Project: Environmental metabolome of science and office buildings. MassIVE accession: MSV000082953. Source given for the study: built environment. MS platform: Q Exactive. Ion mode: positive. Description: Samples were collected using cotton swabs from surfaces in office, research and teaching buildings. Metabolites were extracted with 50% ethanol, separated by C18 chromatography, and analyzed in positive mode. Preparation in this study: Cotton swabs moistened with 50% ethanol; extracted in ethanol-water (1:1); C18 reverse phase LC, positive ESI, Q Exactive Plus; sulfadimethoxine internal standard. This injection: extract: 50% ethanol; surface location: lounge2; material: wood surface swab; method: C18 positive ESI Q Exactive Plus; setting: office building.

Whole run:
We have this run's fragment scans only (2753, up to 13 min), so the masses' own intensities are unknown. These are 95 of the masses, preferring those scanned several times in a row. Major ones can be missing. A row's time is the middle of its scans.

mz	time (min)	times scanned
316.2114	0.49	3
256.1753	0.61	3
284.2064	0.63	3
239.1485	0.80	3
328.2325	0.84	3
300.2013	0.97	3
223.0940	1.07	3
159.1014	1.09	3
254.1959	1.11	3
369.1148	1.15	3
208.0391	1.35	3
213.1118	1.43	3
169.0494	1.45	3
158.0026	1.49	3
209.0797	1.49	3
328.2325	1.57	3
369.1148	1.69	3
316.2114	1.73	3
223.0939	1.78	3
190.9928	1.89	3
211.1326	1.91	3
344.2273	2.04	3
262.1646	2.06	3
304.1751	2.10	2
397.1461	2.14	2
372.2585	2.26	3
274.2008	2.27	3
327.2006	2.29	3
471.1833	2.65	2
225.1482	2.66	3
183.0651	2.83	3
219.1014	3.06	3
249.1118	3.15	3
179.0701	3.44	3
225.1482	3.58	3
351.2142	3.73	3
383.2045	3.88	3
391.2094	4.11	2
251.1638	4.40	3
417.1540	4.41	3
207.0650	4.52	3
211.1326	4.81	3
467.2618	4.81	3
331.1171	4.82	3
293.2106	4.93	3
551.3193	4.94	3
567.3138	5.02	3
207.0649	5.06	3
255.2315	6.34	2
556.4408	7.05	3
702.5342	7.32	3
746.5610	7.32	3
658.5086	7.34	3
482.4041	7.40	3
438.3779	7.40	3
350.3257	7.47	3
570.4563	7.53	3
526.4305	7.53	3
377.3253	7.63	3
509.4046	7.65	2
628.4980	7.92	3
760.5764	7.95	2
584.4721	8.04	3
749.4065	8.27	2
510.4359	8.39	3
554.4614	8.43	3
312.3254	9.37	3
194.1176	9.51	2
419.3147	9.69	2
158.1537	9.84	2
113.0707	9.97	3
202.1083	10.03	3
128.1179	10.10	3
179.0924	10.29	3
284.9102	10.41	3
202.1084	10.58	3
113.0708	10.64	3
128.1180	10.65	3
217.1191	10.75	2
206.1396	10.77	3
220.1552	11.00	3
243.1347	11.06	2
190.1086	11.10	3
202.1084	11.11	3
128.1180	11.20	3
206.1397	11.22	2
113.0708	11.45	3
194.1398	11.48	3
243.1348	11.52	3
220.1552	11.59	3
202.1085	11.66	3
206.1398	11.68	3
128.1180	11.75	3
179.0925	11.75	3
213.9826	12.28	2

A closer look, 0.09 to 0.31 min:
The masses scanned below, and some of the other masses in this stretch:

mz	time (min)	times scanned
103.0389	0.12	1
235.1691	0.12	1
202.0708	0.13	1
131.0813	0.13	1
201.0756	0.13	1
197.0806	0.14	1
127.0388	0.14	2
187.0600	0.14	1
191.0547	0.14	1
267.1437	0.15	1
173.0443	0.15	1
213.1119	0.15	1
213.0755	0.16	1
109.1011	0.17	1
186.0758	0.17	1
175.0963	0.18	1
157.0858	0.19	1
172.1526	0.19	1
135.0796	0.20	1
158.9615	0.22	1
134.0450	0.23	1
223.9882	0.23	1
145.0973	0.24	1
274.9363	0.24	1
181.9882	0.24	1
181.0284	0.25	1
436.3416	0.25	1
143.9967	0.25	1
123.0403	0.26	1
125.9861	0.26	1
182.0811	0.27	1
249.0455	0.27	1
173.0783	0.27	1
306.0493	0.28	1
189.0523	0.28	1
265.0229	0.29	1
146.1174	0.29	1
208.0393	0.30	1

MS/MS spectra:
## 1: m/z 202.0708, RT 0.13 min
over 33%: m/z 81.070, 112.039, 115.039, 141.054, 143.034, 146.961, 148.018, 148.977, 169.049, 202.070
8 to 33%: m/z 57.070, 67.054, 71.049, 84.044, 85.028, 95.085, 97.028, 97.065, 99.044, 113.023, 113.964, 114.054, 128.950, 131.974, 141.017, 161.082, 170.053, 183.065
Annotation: Composition C8H12NO5+; not identified further. Estimated probability 0.93.
Peak assignments:
  m/z 202.070 C8H12NO5+ precursor
  m/z 143.034 C6H7O4+
  m/z 141.054 C7H9O3+
  m/z 141.017 C6H5O4+
  m/z 115.039 C5H7O3+
  m/z 114.054 C5H8NO2+
  m/z 113.023 C5H5O3+
  m/z 112.039 C5H6NO2+
  m/z 99.044 C5H7O2+
  m/z 97.065 C6H9O+
  m/z 97.028 C5H5O2+
  m/z 95.085 C7H11+
  m/z 85.028 C4H5O2+
  m/z 84.044 C4H6NO+
  m/z 81.070 C6H9+
  m/z 71.049 C4H7O+
  m/z 67.054 C5H7+
  m/z 57.070 C4H9+

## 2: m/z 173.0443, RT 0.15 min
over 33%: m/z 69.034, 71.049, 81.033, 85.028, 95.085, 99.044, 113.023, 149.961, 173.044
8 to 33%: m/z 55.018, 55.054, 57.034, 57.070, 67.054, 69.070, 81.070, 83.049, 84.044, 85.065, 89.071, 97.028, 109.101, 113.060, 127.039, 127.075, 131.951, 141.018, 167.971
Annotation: Best ion formula, uncertain: C7H9O5+. Estimated probability 0.87.
Peak assignments:
  m/z 173.044 C7H9O5+ precursor
  m/z 141.018 C6H5O4+
  m/z 127.039 C6H7O3+
  m/z 113.023 C5H5O3+
  m/z 99.044 C5H7O2+
  m/z 97.028 C5H5O2+
  m/z 85.065 C5H9O+
  m/z 85.028 C4H5O2+
  m/z 83.049 C5H7O+
  m/z 81.033 C5H5O+
  m/z 71.049 C4H7O+
  m/z 69.034 C4H5O+
  m/z 67.054 C5H7+
  m/z 57.070 C4H9+
  m/z 57.034 C3H5O+
  m/z 55.054 C4H7+
  m/z 55.018 C3H3O+

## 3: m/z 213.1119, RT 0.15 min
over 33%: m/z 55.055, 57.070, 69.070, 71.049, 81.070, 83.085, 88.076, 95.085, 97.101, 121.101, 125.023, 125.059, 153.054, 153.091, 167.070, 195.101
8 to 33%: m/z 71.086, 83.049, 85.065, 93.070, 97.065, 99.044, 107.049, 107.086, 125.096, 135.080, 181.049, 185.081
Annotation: Likely formula C11H16O4 ([M+H]+, ion C11H17O4+). Estimated probability 0.95.
Peak assignments:
  m/z 195.101 C11H15O3+
  m/z 185.081 C9H13O4+
  m/z 167.070 C9H11O3+
  m/z 153.091 C9H13O2+
  m/z 153.054 C8H9O3+
  m/z 135.080 C9H11O+
  m/z 125.096 C8H13O+
  m/z 125.059 C7H9O2+
  m/z 125.023 C6H5O3+
  m/z 121.101 C9H13+
  m/z 107.086 C8H11+
  m/z 107.049 C7H7O+
  m/z 99.044 C5H7O2+
  m/z 97.101 C7H13+
  m/z 97.065 C6H9O+
  m/z 95.085 C7H11+
  m/z 93.070 C7H9+
  m/z 85.065 C5H9O+
  m/z 83.085 C6H11+
  m/z 83.049 C5H7O+
  m/z 81.070 C6H9+
  m/z 71.086 C5H11+
  m/z 71.049 C4H7O+
  m/z 69.070 C5H9+
  m/z 57.070 C4H9+
  m/z 55.055 C4H7+

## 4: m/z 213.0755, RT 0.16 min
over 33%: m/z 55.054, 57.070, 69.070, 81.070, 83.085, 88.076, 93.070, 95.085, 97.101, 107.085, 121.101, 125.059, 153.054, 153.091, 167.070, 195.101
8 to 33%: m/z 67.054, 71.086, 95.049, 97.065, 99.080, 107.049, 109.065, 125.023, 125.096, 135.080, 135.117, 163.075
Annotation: Likely formula C10H12O5 ([M+H]+, ion C10H13O5+). Estimated probability 0.94.
Peak assignments:
  m/z 167.070 C9H11O3+
  m/z 153.054 C8H9O3+
  m/z 135.080 C9H11O+
  m/z 125.096 C8H13O+
  m/z 125.059 C7H9O2+
  m/z 125.023 C6H5O3+
  m/z 109.065 C7H9O+
  m/z 107.085 C8H11+
  m/z 107.049 C7H7O+
  m/z 99.080 C6H11O+
  m/z 97.101 C7H13+
  m/z 97.065 C6H9O+
  m/z 95.085 C7H11+
  m/z 95.049 C6H7O+
  m/z 93.070 C7H9+
  m/z 83.085 C6H11+
  m/z 81.070 C6H9+
  m/z 69.070 C5H9+
  m/z 67.054 C5H7+
  m/z 57.070 C4H9+
  m/z 55.054 C4H7+

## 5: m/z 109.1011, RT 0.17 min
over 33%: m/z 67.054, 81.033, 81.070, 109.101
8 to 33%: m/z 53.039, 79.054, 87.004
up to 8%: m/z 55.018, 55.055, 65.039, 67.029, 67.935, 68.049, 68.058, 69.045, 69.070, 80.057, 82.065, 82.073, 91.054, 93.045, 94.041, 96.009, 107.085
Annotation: Composition C8H13+; not identified further. Estimated probability 1.00.
Peak assignments:
  m/z 109.101 C8H13+ precursor
  m/z 81.070 C6H9+
  m/z 79.054 C6H7+
  m/z 67.054 C5H7+
  m/z 65.039 C5H5+
  m/z 55.055 C4H7+
  m/z 53.039 C4H5+

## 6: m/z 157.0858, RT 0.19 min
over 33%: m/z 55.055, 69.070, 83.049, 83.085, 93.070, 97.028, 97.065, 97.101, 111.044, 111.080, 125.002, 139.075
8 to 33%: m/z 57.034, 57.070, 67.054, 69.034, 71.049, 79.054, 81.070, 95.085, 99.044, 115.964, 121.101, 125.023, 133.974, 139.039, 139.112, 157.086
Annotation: Formula only (level 4): ion C8H13O3+; adduct uncertain.
Peak assignments:
  m/z 157.086 C8H13O3+ precursor
  m/z 139.075 C8H11O2+
  m/z 111.080 C7H11O+
  m/z 111.044 C6H7O2+
  m/z 99.044 C5H7O2+
  m/z 97.065 C6H9O+
  m/z 97.028 C5H5O2+
  m/z 95.085 C7H11+
  m/z 93.070 C7H9+
  m/z 83.085 C6H11+
  m/z 83.049 C5H7O+
  m/z 81.070 C6H9+
  m/z 79.054 C6H7+
  m/z 71.049 C4H7O+
  m/z 69.070 C5H9+
  m/z 69.034 C4H5O+
  m/z 67.054 C5H7+
  m/z 57.070 C4H9+
  m/z 57.034 C3H5O+
  m/z 55.055 C4H7+

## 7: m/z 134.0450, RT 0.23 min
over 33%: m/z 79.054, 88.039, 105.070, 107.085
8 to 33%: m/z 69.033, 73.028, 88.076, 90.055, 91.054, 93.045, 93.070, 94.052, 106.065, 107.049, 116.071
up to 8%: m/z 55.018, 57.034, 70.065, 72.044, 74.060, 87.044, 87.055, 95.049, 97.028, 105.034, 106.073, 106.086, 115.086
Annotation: Likely formula C4H7NO4 ([M+H]+, ion C4H8NO4+).

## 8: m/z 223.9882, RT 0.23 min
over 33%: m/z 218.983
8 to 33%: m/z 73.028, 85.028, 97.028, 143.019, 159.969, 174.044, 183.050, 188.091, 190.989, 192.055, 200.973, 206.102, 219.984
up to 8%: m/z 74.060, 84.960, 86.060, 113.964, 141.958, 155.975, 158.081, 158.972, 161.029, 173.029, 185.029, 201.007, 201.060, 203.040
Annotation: Reads as inorganic or metal-containing ion. This scan alone may not settle the call. Estimated probability 0.78.

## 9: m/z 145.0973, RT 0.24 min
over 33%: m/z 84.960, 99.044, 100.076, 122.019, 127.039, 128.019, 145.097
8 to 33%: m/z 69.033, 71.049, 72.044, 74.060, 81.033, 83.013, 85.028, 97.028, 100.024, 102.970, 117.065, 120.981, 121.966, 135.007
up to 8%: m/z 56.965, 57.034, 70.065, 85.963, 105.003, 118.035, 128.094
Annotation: Composition C6H13N2O2+; not identified further. This scan alone may not settle the call.

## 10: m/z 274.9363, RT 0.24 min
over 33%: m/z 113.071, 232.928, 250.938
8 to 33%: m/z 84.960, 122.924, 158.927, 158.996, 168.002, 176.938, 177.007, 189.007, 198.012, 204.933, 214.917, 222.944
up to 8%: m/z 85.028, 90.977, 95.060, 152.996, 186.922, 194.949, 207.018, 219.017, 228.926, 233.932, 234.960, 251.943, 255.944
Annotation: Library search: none. No confident formula.

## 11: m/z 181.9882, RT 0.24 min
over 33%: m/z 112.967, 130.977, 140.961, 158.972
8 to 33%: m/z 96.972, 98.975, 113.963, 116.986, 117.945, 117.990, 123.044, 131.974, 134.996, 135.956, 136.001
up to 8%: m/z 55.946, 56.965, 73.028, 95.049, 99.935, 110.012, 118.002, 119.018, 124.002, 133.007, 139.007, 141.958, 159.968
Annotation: Reads as inorganic or metal-containing ion. This scan alone may not settle the call. Estimated probability 0.78.

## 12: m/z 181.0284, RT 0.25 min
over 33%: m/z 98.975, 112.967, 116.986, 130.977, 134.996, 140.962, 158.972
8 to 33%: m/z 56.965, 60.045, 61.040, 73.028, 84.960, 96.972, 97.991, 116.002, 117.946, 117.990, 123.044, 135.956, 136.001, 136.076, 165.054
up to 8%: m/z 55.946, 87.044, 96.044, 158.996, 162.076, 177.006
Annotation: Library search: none. No confident formula. Mass differences fit C5H8 to 112.967. Low-mass fragments fit 87.044 C4H7O2+, 73.028 C3H5O2+, 60.045 C2H6NO+.

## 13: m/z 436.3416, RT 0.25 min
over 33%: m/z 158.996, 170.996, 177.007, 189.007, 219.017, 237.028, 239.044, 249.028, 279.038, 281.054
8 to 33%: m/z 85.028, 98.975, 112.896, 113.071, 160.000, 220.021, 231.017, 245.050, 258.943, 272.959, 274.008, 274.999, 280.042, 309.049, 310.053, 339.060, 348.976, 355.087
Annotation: Best ion formula, uncertain: C26H46NO4+. This scan alone may not settle the call. Some main peaks are unassigned, so the spectrum may be mixed.

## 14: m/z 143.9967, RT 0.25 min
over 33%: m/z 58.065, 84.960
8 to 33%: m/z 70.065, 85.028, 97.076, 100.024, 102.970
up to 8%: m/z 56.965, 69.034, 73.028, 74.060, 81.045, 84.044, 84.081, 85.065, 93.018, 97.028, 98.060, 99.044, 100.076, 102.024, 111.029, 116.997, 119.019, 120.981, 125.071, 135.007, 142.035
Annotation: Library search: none. No confident formula. Low-mass fragments fit 97.028 C5H5O2+.

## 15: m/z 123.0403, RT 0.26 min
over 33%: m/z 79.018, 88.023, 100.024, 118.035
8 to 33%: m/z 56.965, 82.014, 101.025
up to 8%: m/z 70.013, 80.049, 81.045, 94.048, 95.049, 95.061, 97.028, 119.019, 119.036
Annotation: Likely magnesium adduct ion: MgC4H7N2O+. This scan alone may not settle the call. Estimated probability 0.90.

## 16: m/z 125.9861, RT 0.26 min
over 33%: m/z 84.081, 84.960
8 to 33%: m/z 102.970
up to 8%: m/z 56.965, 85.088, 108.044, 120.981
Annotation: Reads as inorganic or metal-containing ion. Estimated probability 0.80.

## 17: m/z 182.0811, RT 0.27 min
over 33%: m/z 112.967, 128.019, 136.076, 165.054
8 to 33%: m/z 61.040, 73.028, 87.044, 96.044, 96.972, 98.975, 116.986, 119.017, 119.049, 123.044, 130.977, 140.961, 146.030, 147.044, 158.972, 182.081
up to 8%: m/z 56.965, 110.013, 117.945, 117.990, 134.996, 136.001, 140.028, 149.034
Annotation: [M+H]+ of C9H11NO3; best candidate, uncertain: Tyrosine, NC(Cc1ccc(O)cc1)C(=O)O. Estimated probability 0.65.
Structure candidates for C9H11NO3 [M+H]+, most likely first:
  Tyrosine, NC(Cc1ccc(O)cc1)C(=O)O (0.65)
  other (0.35)
Peak assignments:
  m/z 182.081 C9H12NO3+ precursor
  m/z 165.054 C9H9O3+
  m/z 147.044 C9H7O2+
  m/z 136.076 C8H10NO+
  m/z 123.044 C7H7O2+
  m/z 119.049 C8H7O+
  m/z 96.044 C5H6NO+
  m/z 87.044 C4H7O2+
  m/z 73.028 C3H5O2+

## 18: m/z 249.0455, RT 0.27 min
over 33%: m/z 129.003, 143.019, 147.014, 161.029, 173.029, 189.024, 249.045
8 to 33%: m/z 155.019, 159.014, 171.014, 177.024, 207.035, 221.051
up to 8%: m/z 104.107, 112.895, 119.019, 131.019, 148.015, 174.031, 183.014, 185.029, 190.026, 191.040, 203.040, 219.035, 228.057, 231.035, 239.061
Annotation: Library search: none. No confident formula. Mass differences fit CO to 221.051, C2H2O to 207.035, C2H4O2 to 189.024.

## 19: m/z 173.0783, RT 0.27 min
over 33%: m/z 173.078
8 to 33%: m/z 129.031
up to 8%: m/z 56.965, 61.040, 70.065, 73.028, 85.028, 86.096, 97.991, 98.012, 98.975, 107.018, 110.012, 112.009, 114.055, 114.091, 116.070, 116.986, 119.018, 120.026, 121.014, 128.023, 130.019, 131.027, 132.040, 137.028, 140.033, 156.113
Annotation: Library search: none. No confident formula. Low-mass fragments fit 116.070 C5H10NO2+, 114.055 C5H8NO2+, 70.065 C4H8N+. Commonly read as 70.065 (proline immonium), though other structures fit.

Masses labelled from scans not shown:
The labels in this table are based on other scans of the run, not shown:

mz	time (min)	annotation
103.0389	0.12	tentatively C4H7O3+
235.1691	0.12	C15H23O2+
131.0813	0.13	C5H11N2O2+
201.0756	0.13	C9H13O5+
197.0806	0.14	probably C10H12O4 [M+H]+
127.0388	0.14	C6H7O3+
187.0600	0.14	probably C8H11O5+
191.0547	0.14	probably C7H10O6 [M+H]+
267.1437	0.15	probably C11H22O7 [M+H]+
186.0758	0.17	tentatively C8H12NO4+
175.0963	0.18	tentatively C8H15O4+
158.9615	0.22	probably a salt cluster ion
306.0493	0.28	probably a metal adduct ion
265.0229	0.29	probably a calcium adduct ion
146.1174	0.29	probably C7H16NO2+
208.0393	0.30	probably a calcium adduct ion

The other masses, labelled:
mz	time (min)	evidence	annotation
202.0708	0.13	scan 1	C8H12NO5+
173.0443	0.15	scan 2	tentatively C7H9O5+
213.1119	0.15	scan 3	probably C11H16O4 [M+H]+
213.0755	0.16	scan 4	probably C10H12O5 [M+H]+
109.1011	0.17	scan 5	C8H13+
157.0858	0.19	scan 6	C8H13O3+
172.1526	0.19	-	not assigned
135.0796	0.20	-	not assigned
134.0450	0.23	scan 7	probably C4H7NO4 [M+H]+
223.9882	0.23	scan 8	probably an inorganic or metal-containing ion
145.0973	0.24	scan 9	probably C6H13N2O2+
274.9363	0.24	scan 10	not assigned
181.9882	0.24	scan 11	probably an inorganic or metal-containing ion
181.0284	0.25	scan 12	not assigned
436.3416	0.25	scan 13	tentatively C26H46NO4+ (the spectrum may be mixed)
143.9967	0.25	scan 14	not assigned
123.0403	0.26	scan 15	probably a magnesium adduct ion
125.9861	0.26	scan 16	probably an inorganic or metal-containing ion
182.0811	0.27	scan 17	tentatively Tyrosine, C9H11NO3 [M+H]+
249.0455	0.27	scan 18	not assigned
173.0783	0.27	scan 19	not assigned
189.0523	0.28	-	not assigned